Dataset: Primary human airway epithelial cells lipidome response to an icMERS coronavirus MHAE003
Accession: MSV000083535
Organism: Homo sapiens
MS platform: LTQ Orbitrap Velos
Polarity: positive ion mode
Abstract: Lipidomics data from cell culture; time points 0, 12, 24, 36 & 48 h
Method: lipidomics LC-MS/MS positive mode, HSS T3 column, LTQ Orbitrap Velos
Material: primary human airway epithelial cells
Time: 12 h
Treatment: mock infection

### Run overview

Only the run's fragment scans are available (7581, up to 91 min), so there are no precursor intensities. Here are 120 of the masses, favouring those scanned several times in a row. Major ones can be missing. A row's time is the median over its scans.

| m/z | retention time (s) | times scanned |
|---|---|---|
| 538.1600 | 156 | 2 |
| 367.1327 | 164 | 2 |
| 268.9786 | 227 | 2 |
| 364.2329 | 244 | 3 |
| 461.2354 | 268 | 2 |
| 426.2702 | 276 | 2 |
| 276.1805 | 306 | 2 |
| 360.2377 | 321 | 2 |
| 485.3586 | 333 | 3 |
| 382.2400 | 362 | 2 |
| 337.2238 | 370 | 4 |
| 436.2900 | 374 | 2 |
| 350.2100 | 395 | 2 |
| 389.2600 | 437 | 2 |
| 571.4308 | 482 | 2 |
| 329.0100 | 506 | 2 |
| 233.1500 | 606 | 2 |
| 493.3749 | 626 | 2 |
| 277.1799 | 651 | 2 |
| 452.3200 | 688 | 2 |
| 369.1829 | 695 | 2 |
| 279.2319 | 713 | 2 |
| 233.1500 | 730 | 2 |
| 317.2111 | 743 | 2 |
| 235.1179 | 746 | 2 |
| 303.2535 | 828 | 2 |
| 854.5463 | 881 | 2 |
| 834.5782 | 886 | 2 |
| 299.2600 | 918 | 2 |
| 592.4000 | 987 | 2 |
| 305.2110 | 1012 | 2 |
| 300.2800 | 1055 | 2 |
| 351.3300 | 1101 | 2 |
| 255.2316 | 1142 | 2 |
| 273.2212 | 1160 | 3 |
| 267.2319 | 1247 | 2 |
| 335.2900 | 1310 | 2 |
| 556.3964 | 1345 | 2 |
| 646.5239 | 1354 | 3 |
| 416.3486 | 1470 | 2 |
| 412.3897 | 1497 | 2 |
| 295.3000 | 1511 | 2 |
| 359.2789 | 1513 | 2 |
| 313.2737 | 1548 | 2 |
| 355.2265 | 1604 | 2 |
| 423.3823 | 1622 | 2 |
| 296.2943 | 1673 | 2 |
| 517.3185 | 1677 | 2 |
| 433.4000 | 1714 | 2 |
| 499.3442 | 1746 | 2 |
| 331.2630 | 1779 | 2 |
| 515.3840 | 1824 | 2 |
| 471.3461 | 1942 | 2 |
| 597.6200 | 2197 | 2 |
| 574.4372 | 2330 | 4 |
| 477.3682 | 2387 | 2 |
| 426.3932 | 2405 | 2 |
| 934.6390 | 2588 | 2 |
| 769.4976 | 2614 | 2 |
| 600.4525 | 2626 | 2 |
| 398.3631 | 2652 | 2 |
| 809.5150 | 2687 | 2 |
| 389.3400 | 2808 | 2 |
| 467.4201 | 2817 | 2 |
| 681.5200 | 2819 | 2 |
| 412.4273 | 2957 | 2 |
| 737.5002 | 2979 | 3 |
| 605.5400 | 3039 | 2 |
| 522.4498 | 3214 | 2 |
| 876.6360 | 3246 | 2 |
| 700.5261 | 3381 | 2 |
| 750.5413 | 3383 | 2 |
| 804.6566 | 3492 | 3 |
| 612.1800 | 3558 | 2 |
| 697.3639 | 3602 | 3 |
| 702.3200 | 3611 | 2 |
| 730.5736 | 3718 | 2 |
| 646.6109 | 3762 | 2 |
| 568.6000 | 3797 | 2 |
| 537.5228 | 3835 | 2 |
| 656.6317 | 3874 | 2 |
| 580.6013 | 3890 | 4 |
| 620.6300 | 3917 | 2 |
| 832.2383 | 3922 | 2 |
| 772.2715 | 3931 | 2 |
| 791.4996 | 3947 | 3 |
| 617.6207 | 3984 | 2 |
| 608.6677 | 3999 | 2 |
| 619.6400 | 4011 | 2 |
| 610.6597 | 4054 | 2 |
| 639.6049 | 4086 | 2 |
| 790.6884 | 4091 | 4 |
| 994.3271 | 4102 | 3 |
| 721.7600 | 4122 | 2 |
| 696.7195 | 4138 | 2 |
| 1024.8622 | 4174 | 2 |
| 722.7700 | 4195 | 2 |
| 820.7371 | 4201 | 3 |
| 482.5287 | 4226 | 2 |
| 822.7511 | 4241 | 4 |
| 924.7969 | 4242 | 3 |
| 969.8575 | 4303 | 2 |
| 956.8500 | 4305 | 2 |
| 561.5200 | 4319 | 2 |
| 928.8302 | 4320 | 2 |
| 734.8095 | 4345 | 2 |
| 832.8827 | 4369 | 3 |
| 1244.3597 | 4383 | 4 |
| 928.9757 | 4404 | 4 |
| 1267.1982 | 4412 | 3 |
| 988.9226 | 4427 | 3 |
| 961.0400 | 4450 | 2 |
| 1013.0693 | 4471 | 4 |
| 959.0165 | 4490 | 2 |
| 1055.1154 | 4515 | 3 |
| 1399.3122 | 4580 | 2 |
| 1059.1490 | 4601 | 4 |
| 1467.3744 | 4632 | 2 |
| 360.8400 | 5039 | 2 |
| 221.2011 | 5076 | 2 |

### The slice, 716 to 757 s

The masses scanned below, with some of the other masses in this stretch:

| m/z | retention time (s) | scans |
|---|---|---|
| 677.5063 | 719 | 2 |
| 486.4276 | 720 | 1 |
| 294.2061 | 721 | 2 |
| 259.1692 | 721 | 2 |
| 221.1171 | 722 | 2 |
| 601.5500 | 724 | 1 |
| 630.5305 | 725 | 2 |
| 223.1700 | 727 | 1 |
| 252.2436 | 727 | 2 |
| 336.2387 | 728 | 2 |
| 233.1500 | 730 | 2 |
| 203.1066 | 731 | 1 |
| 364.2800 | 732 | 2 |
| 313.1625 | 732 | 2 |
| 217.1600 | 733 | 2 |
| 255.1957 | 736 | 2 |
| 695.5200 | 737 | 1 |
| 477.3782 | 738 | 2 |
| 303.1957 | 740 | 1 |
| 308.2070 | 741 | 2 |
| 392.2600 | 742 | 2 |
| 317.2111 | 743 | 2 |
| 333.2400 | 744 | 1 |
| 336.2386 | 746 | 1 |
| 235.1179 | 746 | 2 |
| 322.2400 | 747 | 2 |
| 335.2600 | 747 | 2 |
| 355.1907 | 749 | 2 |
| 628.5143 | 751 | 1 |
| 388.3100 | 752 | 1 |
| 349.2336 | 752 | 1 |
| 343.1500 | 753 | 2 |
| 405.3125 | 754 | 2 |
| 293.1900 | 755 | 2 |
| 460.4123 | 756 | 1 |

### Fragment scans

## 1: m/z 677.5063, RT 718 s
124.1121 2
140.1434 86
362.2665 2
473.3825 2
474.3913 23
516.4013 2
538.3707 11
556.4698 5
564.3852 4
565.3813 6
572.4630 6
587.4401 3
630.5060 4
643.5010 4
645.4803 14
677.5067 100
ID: Ion formula probably C37H74O8P+. This scan alone may not settle the call.

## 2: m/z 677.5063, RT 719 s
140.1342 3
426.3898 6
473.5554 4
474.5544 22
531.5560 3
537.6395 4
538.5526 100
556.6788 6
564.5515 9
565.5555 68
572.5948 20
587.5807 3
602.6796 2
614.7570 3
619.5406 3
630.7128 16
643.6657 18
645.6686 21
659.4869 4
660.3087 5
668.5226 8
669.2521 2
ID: Ion formula probably C37H74O8P+. This scan alone may not settle the call. Some main peaks are unassigned, so the spectrum may be mixed.

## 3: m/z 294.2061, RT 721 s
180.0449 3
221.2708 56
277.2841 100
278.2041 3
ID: Ion formula probably C17H28NO3+. Some main peaks are unassigned, so the spectrum may be mixed.

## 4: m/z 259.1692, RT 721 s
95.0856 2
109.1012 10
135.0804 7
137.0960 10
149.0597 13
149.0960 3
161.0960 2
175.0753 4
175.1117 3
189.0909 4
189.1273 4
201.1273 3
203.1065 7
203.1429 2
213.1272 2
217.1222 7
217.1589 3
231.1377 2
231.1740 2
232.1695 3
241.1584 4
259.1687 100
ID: Ion formula probably C17H23O2+. This ion alone may not settle the call. Confidence 0.77.
Peak assignments:
  95.0856: C7H11+
  109.1012: C8H13+
  135.0804: C9H11O+
  137.0960: C9H13O+
  149.0597: C9H9O2+
  149.0960: C10H13O+
  161.0960: C11H13O+
  175.0753: C11H11O2+
  175.1117: C12H15O+
  189.0909: C12H13O2+
  189.1273: C13H17O+
  201.1273: C14H17O+
  203.1065: C13H15O2+
  203.1429: C14H19O+
  213.1272: C15H17O+
  217.1222: C14H17O2+
  217.1589: C15H21O+
  231.1377: C15H19O2+
  231.1740: C16H23O+
  241.1584: C17H21O+
  259.1687: C17H23O2+ precursor

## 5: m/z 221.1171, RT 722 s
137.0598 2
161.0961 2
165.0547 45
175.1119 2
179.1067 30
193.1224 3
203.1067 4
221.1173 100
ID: The ion is C13H17O3+. Confidence 1.00.
Peak assignments:
  137.0598: C8H9O2+
  165.0547: C9H9O3+
  175.1119: C12H15O+
  179.1067: C11H15O2+
  193.1224: C12H17O2+
  203.1067: C13H15O2+
  221.1173: C13H17O3+ precursor

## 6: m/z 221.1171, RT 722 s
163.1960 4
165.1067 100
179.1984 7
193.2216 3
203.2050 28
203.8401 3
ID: The ion is C13H17O3+. This scan alone may not settle the call. Some main peaks are unassigned, so the spectrum may be mixed.

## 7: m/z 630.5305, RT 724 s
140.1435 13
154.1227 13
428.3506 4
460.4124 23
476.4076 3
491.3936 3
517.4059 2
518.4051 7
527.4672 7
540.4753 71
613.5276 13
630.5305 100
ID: Likely inorganic or metal-containing ion. This scan alone may not settle the call. Confidence 0.78.

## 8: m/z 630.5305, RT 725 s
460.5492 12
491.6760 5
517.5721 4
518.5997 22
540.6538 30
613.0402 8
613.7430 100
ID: Likely inorganic or metal-containing ion. This scan alone may not settle the call. Confidence 0.78.

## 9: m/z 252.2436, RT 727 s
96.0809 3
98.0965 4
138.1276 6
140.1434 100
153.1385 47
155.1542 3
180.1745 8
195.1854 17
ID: Ion C15H30N3+, likely [M+H]+ of C15H29N3; structure open. Confidence 0.98.
Peak assignments:
  98.0965: C6H12N+
  138.1276: C9H16N+
  140.1434: C9H18N+
  153.1385: C9H17N2+
  180.1745: C12H22N+
  195.1854: C12H23N2+

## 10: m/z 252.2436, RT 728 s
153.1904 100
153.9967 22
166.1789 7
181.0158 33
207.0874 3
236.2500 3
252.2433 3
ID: The ion is C15H30N3+. This scan alone may not settle the call. Some main peaks are unassigned, so the spectrum may be mixed.

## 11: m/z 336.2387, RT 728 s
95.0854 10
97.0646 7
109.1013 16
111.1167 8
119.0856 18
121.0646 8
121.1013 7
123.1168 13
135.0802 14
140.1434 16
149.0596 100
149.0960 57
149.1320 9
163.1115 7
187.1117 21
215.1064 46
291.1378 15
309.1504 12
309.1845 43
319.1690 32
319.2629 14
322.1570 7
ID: Ion formula probably C16H34NO6+. This spectrum alone may not be enough to confirm it. Confidence 0.51.
Peak assignments:
  95.0854: C7H11+
  97.0646: C6H9O+
  109.1013: C8H13+
  111.1167: C8H15+
  119.0856: C9H11+
  121.0646: C8H9O+
  121.1013: C9H13+
  123.1168: C9H15+
  135.0802: C9H11O+
  149.0596: C9H9O2+
  149.0960: C10H13O+
  149.1320: C11H17+
  163.1115: C11H15O+

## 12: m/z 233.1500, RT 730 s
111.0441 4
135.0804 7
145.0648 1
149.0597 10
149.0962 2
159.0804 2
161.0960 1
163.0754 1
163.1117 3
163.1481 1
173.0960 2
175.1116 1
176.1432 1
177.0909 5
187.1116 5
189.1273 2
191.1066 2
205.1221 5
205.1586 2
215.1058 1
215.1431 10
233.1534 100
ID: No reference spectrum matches. No confident formula. By mass alone: 163.1481 C12H19+.

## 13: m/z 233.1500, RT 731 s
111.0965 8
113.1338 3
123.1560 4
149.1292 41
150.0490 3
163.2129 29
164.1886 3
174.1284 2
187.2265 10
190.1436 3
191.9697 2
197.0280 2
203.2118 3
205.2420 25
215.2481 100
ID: Ion formula probably C13H22NaO2+. This ion alone may not settle the call. Some main peaks are unassigned, so the spectrum may be mixed.

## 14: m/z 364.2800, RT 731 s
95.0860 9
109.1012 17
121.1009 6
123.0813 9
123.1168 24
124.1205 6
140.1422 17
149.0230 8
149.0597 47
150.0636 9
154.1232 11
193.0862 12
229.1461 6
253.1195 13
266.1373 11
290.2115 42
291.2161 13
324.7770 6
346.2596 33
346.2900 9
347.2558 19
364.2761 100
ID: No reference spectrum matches. No confident formula. Neutral losses: NH3 to 347.2558. By mass alone: 154.1232 C9H16NO+, 123.1168 C9H15+, 123.0813 C8H11O+, 121.1009 C9H13+, 109.1012 C8H13+, 95.0860 C7H11+.

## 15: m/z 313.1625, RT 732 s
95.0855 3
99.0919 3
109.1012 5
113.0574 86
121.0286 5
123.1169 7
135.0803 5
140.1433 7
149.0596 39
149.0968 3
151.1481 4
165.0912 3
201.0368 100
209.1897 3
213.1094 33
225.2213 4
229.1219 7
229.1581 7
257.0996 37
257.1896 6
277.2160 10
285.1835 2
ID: Ion C14H26NaO6+, likely [M+Na]+ of C14H26O6; structure open. Confidence 0.72.
Chance of each structure for C14H26O6 [M+Na]+:
  CC(C)(C)OC(=O)OCCCCOC(=O)OC(C)(C)C (in silico): 0.14
  none of these: 0.86
Peak assignments:
  109.1012: C8H13+
  113.0574: C4H10NaO2+
  121.0286: C7H5O2+
  123.1169: C9H15+
  135.0803: C9H11O+
  149.0596: C9H9O2+
  151.1481: C11H19+
  201.0368: C6H10NaO6+
  213.1094: C9H18NaO4+
  257.0996: C10H18NaO6+

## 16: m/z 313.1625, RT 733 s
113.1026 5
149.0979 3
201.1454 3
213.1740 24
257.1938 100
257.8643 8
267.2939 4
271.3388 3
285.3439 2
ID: Ion formula probably C14H26NaO6+. This scan alone may not settle the call. Some main peaks are unassigned, so the spectrum may be mixed.

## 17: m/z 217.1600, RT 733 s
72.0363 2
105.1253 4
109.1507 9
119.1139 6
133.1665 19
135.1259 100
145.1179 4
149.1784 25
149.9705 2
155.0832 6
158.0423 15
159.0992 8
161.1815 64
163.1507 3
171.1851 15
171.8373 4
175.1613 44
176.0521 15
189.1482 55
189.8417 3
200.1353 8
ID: Ion formula probably C15H21O+. This scan alone may not settle the call. Some main peaks are unassigned, so the spectrum may be mixed.

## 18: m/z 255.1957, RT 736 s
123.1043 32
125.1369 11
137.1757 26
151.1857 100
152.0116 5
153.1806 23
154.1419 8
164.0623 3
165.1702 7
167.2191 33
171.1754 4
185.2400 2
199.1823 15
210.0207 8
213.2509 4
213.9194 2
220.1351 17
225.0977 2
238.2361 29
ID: The ion is C15H27O3+. This scan alone may not settle the call. Some main peaks are unassigned, so the spectrum may be mixed.

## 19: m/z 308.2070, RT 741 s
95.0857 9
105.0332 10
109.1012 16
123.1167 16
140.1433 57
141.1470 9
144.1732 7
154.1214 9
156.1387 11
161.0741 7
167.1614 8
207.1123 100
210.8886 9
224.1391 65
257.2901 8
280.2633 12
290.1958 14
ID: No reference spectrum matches. No confident formula. Neutral losses: H2O to 290.1958. By mass alone: 156.1387 C9H18NO+, 140.1433 C9H18N+, 95.0857 C7H11+.

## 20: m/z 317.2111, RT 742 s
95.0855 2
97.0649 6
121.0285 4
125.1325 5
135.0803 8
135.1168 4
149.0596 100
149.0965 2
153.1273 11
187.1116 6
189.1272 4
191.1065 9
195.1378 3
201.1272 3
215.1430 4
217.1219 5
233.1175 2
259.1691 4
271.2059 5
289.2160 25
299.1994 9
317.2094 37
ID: The ion is C20H29O3+. Confidence 0.99.
Peak assignments:
  97.0649: C6H9O+
  125.1325: C9H17+
  135.0803: C9H11O+
  135.1168: C10H15+
  149.0596: C9H9O2+
  153.1273: C10H17O+
  187.1116: C13H15O+
  189.1272: C13H17O+
  191.1065: C12H15O2+
  215.1430: C15H19O+
  217.1219: C14H17O2+
  271.2059: C19H27O+
  289.2160: C19H29O2+
  299.1994: C20H27O2+
  317.2094: C20H29O3+ precursor

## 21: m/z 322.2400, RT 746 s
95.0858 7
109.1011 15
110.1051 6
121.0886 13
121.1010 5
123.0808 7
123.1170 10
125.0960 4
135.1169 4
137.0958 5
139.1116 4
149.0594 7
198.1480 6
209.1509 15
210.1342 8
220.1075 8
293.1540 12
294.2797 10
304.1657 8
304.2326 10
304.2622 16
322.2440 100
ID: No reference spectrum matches. No confident formula. By mass alone: 135.1169 C10H15+, 123.1170 C9H15+, 121.1010 C9H13+, 109.1011 C8H13+, 95.0858 C7H11+.

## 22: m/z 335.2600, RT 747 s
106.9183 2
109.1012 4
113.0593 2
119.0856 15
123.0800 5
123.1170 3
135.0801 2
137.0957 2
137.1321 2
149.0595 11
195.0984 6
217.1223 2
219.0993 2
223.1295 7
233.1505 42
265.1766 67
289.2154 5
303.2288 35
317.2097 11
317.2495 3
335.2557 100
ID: Ion formula probably C21H35O3+. This spectrum alone may not be enough to confirm it. Some main peaks are unassigned, so the spectrum may be mixed.

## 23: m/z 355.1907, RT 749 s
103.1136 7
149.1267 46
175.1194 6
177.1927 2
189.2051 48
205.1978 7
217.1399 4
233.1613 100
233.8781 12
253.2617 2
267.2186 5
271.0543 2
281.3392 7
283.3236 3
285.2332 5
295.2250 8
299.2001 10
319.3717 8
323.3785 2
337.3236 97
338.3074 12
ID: The ion is C22H27O4+. This scan alone may not settle the call. Some main peaks are unassigned, so the spectrum may be mixed.

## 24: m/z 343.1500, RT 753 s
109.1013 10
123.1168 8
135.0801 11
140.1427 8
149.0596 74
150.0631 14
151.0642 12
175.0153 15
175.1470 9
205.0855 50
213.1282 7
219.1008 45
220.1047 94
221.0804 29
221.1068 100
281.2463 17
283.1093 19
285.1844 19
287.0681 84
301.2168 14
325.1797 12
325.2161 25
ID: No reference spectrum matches. No confident formula. By mass alone: 140.1427 C9H18N+, 123.1168 C9H15+, 109.1013 C8H13+.

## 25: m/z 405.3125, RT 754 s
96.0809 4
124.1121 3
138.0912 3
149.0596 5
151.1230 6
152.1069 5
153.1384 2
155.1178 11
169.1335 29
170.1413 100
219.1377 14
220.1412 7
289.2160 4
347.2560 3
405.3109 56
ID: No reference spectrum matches. Ranked ion formulas (unconfirmed): C24H41N2O3+ 0.11. By mass alone: 151.1230 C9H15N2+.

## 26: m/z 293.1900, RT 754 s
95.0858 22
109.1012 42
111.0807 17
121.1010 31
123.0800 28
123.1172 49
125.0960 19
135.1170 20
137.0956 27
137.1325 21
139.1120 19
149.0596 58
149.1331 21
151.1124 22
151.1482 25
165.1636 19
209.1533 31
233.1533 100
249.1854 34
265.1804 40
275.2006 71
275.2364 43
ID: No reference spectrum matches. No confident formula. By mass alone: 151.1124 C10H15O+, 149.1331 C11H17+, 135.1170 C10H15+, 123.1172 C9H15+, 121.1010 C9H13+, 109.1012 C8H13+, 95.0858 C7H11+.

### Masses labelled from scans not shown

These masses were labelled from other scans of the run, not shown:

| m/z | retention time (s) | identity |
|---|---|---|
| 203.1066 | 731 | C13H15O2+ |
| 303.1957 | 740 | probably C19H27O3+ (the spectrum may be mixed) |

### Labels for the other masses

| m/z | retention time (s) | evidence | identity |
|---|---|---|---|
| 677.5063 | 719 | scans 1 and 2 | tentatively C37H74O8P+ |
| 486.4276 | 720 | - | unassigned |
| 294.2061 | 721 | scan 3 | tentatively C17H28NO3+ (the spectrum may be mixed) |
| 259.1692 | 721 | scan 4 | tentatively C17H23O2+ |
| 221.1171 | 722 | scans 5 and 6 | C13H17O3+ |
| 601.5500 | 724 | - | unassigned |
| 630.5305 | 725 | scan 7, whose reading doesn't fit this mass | unassigned |
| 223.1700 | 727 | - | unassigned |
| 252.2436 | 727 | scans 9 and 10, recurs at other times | probably C15H29N3 [M+H]+ (perhaps background, or a peak's tail) |
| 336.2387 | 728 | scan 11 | tentatively C16H34NO6+ |
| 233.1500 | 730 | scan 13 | tentatively C13H22NaO2+ (the spectrum may be mixed) |
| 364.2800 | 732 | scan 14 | unassigned |
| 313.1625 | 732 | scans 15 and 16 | probably C14H26O6 [M+Na]+ |
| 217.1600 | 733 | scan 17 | tentatively C15H21O+ (the spectrum may be mixed) |
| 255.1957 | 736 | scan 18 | probably C15H27O3+ (the spectrum may be mixed) |
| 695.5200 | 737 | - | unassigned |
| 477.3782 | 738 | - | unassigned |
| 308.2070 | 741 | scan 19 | unassigned |
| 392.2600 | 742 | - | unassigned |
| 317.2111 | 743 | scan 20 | C20H29O3+ |
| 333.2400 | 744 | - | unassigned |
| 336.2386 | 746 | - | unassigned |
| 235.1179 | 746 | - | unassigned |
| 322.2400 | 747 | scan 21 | unassigned |
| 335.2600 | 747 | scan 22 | tentatively C21H35O3+ (the spectrum may be mixed) |
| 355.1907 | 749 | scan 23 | probably C22H27O4+ (the spectrum may be mixed) |
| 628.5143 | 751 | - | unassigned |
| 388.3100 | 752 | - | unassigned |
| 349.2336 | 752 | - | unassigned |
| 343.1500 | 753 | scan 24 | unassigned |
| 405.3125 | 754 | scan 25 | unassigned |
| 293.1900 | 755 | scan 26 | unassigned |
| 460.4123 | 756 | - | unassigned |